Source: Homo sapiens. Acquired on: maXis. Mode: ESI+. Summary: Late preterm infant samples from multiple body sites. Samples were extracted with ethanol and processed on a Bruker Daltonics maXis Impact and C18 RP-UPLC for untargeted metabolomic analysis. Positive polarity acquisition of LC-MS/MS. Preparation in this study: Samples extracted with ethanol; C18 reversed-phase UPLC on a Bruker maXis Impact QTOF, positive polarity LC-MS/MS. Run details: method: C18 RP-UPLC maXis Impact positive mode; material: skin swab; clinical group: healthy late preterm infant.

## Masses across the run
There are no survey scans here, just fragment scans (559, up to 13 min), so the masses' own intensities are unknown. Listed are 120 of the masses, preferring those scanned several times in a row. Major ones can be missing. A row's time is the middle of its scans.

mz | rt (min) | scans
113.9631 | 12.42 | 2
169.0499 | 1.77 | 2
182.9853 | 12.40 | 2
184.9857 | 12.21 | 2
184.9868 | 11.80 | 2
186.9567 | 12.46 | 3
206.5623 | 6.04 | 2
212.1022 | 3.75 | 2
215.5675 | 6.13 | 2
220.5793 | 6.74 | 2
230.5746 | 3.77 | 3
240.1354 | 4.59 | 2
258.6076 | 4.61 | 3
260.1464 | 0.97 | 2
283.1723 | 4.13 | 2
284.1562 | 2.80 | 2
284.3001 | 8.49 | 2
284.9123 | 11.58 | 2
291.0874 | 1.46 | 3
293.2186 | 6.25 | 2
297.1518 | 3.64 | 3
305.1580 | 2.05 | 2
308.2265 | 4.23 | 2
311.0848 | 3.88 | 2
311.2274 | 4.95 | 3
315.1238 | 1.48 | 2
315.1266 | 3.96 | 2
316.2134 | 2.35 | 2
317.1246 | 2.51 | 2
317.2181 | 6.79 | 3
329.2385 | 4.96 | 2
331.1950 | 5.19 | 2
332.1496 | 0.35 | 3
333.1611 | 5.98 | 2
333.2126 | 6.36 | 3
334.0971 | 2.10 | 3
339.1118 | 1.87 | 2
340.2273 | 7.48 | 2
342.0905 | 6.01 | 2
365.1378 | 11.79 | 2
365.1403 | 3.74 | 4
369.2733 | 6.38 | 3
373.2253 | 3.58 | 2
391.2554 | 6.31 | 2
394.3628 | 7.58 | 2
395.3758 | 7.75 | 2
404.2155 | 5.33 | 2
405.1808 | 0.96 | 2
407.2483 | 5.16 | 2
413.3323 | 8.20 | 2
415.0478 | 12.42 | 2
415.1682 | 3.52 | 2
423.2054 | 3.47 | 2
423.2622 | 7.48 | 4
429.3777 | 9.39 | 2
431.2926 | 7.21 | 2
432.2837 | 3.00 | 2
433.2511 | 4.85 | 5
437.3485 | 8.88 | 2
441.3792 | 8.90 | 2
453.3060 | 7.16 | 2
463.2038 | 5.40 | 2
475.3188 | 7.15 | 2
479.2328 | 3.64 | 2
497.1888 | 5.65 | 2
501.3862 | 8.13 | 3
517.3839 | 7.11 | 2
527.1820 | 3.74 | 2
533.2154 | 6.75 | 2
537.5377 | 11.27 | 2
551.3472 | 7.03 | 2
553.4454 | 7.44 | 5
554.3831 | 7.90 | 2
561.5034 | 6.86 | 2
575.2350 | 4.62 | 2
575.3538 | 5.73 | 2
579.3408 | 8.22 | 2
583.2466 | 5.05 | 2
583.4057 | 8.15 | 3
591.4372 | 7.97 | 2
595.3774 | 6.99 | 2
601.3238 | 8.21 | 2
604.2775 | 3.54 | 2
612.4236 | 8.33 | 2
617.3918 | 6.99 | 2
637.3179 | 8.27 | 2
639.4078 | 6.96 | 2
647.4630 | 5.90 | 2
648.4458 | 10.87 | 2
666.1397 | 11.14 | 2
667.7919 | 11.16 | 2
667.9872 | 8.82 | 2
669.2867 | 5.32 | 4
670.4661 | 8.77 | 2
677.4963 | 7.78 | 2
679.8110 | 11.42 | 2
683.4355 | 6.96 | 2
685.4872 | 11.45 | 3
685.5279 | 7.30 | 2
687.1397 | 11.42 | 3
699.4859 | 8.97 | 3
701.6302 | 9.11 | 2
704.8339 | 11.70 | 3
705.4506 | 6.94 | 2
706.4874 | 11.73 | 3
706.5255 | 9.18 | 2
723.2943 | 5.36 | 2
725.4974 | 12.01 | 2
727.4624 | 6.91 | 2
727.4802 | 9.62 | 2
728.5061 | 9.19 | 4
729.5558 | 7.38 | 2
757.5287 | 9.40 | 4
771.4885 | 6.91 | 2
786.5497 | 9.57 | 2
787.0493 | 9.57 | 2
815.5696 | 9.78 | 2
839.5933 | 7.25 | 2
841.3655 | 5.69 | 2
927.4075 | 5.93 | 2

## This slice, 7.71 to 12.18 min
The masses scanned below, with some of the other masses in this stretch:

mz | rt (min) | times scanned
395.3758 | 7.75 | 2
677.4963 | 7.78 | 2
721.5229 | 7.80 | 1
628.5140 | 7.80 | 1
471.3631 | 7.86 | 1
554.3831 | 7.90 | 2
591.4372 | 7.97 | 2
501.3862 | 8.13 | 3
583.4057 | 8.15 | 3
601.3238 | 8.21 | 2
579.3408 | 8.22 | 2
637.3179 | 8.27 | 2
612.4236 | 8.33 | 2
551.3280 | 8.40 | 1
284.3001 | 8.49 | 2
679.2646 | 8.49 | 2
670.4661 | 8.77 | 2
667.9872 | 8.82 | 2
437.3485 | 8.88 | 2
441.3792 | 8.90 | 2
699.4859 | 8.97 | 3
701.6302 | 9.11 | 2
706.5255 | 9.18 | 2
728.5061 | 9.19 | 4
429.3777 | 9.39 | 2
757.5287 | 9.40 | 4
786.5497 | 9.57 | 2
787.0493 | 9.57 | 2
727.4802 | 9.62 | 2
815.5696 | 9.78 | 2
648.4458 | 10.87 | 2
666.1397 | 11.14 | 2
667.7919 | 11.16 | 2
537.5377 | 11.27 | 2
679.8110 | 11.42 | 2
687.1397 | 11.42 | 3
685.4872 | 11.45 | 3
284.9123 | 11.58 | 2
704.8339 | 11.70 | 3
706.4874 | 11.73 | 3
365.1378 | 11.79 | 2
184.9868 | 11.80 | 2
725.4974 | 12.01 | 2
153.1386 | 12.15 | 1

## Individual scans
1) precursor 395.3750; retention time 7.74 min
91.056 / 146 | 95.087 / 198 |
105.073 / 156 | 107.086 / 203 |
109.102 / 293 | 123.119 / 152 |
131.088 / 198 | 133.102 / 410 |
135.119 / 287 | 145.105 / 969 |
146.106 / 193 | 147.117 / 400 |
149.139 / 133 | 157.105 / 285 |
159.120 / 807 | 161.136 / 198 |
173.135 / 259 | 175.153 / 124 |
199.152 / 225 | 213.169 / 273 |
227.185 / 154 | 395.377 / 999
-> Fragments with one fitting formula: 149.139 C5H17N4O+, 109.102 C8H13+, 95.087 C7H11+.

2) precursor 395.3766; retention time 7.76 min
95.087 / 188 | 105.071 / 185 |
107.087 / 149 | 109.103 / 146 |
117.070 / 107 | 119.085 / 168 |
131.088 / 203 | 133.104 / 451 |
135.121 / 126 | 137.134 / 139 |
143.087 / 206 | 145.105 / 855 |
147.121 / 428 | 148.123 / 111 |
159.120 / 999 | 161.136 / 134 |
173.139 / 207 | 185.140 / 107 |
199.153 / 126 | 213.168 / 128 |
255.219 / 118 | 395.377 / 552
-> Fragments with one fitting formula: 137.134 C10H17+, 109.103 C8H13+, 107.087 C8H11+, 95.087 C7H11+.

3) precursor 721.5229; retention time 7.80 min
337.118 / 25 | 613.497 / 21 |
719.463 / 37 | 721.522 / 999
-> Tentative composition C40H74NaO9+. This ion alone may not settle the call.

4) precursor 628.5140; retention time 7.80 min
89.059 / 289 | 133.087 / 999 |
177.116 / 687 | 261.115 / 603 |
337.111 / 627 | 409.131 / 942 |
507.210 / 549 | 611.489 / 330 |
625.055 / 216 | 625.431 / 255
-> Neutral losses: NH3 to 611.489. Fragments with one fitting formula: 89.059 C4H9O2+.

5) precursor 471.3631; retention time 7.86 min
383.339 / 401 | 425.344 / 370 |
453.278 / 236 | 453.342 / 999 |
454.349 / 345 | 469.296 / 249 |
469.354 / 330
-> Tentative composition C29H47N2O3+. A better scan would help confirm this.

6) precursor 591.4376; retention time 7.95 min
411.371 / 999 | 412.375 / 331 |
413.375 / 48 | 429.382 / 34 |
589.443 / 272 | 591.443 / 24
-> Neutral losses: C6H12O6 to 411.371. Tentative formulas, best first: C32H64O7P+, score 0.21.

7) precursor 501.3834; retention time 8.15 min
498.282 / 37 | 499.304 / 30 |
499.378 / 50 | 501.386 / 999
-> Tentative composition C32H51O4+. What was isolated is the M+2 isotope of that ion.

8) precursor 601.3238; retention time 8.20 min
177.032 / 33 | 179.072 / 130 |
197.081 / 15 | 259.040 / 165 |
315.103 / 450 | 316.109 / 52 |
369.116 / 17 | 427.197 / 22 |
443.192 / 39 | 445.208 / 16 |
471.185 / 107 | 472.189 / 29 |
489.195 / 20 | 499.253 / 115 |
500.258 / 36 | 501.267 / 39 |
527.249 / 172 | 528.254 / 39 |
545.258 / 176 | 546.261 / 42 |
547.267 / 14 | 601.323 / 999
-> Neutral losses: C4H8 to 545.258. Tentative formulas, best first: C30H49O12+, score 0.37.

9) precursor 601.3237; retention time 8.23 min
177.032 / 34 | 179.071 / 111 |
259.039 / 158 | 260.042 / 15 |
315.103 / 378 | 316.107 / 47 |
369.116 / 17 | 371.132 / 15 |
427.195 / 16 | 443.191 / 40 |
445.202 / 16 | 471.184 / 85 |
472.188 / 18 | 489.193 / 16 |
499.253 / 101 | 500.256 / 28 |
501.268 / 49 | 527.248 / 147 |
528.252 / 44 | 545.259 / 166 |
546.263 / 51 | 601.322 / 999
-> Neutral losses: C4H8 to 545.259. Tentative formulas, best first: C30H49O12+, score 0.36.

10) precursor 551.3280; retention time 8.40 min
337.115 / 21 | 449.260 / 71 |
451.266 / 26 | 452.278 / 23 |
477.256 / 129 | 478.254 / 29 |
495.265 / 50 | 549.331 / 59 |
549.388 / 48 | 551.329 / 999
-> C33H44FN2O4+; most likely C33H43FN2O4 as [M+H]+. No structure assigned. A better scan would help confirm this. Confidence 0.71.
Structure candidates for C33H43FN2O4 [M+H]+, most likely first: Cc1nc2c(cc(C3CCC(C)(C)CC3)n2C)c(-c2cc(F)c3c(c2C)CCCO3)c1C(OC(C)(C)C)C(=O)O: 27% | other: 73%
Fragment ions: 477.256 C29H34FN2O3+ (C4H10O lost) | 495.265 C29H36FN2O4+ (C4H8 lost) | 551.329 C33H44FN2O4+ (precursor)

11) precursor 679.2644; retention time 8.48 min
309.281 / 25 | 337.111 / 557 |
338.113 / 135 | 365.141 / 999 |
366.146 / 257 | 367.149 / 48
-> Tentative formulas, best first: C33H43O15+, score 0.21.

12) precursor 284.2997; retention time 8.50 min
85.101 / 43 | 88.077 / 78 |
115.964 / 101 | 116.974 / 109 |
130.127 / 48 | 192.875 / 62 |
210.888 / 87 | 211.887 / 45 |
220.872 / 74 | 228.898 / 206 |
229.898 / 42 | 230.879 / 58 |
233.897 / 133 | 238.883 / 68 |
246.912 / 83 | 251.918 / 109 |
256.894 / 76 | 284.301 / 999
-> Reads as inorganic or metal-containing ion. Confidence 0.80.

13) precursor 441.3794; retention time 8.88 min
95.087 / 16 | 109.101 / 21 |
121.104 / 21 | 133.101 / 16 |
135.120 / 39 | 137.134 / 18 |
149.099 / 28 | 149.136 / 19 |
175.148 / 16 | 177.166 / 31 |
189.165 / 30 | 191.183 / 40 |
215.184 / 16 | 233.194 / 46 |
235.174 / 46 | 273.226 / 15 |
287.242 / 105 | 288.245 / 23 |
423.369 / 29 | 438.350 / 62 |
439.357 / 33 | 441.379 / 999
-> Neutral losses: H2O to 423.369. Fragments with one fitting formula: 137.134 C10H17+, 95.087 C7H11+.

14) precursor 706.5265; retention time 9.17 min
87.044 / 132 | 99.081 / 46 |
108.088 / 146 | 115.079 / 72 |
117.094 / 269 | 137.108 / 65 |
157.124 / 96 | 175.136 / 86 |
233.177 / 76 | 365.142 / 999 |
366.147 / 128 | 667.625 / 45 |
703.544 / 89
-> Fragments with one fitting formula: 157.124 C9H17O2+, 137.108 C8H13N2+, 87.044 C4H7O2+.

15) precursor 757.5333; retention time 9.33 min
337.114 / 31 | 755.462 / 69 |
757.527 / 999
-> Tentative composition C42H75N2NaO6P+. This ion alone may not settle the call.

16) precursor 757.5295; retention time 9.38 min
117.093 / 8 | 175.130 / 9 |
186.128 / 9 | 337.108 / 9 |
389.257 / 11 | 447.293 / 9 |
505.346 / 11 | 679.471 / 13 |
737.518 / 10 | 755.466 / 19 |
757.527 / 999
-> Tentative composition C42H75N2NaO6P+. This ion alone may not settle the call. Confidence 0.86.
Fragment ions: 117.093 C6H13O2+ | 186.128 C13H16N+ | 757.527 C42H75N2NaO6P+ (precursor)

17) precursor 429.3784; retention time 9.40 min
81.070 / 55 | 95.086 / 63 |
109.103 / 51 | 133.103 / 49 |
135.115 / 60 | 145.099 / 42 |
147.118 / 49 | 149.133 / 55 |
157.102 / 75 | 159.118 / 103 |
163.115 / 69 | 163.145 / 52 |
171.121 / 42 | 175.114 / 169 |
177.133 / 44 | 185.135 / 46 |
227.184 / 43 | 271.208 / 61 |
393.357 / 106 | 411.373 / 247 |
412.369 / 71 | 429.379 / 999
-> C29H49O2+; most likely C29H48O2 as [M+H]+. No structure assigned. Confidence 0.80. Class: Steroids and steroid derivatives.
Structure candidates for C29H48O2 [M+H]+, most likely first: CCC(CCC(C)C1CCC2C3C(=O)C=C4CC(O)CCC4(C)C3CCC12C)C(C)C: 22% | 6alpha-hydroxystigmast-4-en-3-one, CCC(CCC(C)C1CCC2C3CC(O)C4=CC(=O)CCC4(C)C3CCC12C)C(C)C: 10% | CCC(CCC(C)C1CCC2C3C(C=O)=C4CC(O)CCC4(C)C3CCC12C)C(C)C: 5% | other: 63%
Fragment ions: 81.070 C6H9+ | 95.086 C7H11+ | 109.103 C8H13+ | 133.103 C10H13+ | 135.115 C10H15+ | 147.118 C11H15+ | 149.133 C11H17+ | 157.102 C12H13+ | 159.118 C12H15+ | 185.135 C14H17+ | 271.208 C19H27O+ | 393.357 C29H45+ (2 H2O lost) | 429.379 C29H49O2+ (precursor)

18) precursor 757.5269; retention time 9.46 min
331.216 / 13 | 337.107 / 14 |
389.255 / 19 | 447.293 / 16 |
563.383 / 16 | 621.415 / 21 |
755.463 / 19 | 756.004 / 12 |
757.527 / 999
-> Tentative composition C42H75N2NaO6P+. This ion alone may not settle the call.

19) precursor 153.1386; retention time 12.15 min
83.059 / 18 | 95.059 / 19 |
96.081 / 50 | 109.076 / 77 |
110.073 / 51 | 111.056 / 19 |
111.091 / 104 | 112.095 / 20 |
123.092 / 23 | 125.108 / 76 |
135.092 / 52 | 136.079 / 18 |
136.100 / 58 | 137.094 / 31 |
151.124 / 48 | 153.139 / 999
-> The ion is C9H17N2+. Confidence 1.00.
Fragment ions: 83.059 C4H7N2+ (C5H10 lost) | 95.059 C5H7N2+ (C4H10 lost) | 96.081 C6H10N+ (C3H7N lost) | 109.076 C6H9N2+ (C3H8 lost) | 111.091 C6H11N2+ (C3H6 lost) | 123.092 C7H11N2+ (C2H6 lost) | 125.108 C7H13N2+ (C2H4 lost) | 153.139 C9H17N2+ (precursor)

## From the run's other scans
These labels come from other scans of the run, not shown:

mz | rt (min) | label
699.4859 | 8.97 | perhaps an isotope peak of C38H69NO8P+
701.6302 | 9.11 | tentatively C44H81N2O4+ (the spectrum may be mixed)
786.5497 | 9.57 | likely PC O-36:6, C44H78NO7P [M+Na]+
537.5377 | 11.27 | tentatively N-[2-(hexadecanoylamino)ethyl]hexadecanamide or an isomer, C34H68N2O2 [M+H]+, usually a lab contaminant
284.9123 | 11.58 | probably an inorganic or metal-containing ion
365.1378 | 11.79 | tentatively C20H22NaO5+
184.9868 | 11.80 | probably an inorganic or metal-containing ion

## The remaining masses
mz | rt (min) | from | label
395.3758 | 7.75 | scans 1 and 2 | unlabelled
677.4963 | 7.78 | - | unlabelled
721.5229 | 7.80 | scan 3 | tentatively C40H74NaO9+
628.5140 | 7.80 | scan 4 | unlabelled
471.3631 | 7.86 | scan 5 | tentatively C29H47N2O3+
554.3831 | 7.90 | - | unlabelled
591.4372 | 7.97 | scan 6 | unlabelled
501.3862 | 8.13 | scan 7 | perhaps an isotope peak of C32H51O4+
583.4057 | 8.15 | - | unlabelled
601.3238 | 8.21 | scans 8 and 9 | unlabelled
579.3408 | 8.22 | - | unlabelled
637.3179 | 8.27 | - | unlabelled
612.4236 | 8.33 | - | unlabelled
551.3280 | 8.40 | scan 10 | probably C33H43FN2O4 [M+H]+
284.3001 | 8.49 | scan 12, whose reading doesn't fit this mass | unlabelled
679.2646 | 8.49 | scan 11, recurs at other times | unlabelled (perhaps background, or a peak's tail)
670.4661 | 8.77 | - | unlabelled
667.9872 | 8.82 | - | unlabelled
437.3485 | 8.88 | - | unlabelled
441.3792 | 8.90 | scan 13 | unlabelled
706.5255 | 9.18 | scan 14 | unlabelled
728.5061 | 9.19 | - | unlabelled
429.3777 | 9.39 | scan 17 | probably C29H48O2 [M+H]+
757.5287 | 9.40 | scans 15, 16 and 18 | tentatively C42H75N2NaO6P+
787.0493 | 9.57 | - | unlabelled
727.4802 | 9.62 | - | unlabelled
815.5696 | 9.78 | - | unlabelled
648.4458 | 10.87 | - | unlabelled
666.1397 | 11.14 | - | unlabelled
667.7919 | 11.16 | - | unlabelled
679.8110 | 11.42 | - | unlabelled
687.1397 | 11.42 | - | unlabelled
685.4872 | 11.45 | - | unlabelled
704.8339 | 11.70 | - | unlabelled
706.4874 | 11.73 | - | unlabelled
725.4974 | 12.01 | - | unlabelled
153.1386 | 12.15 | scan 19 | C9H17N2+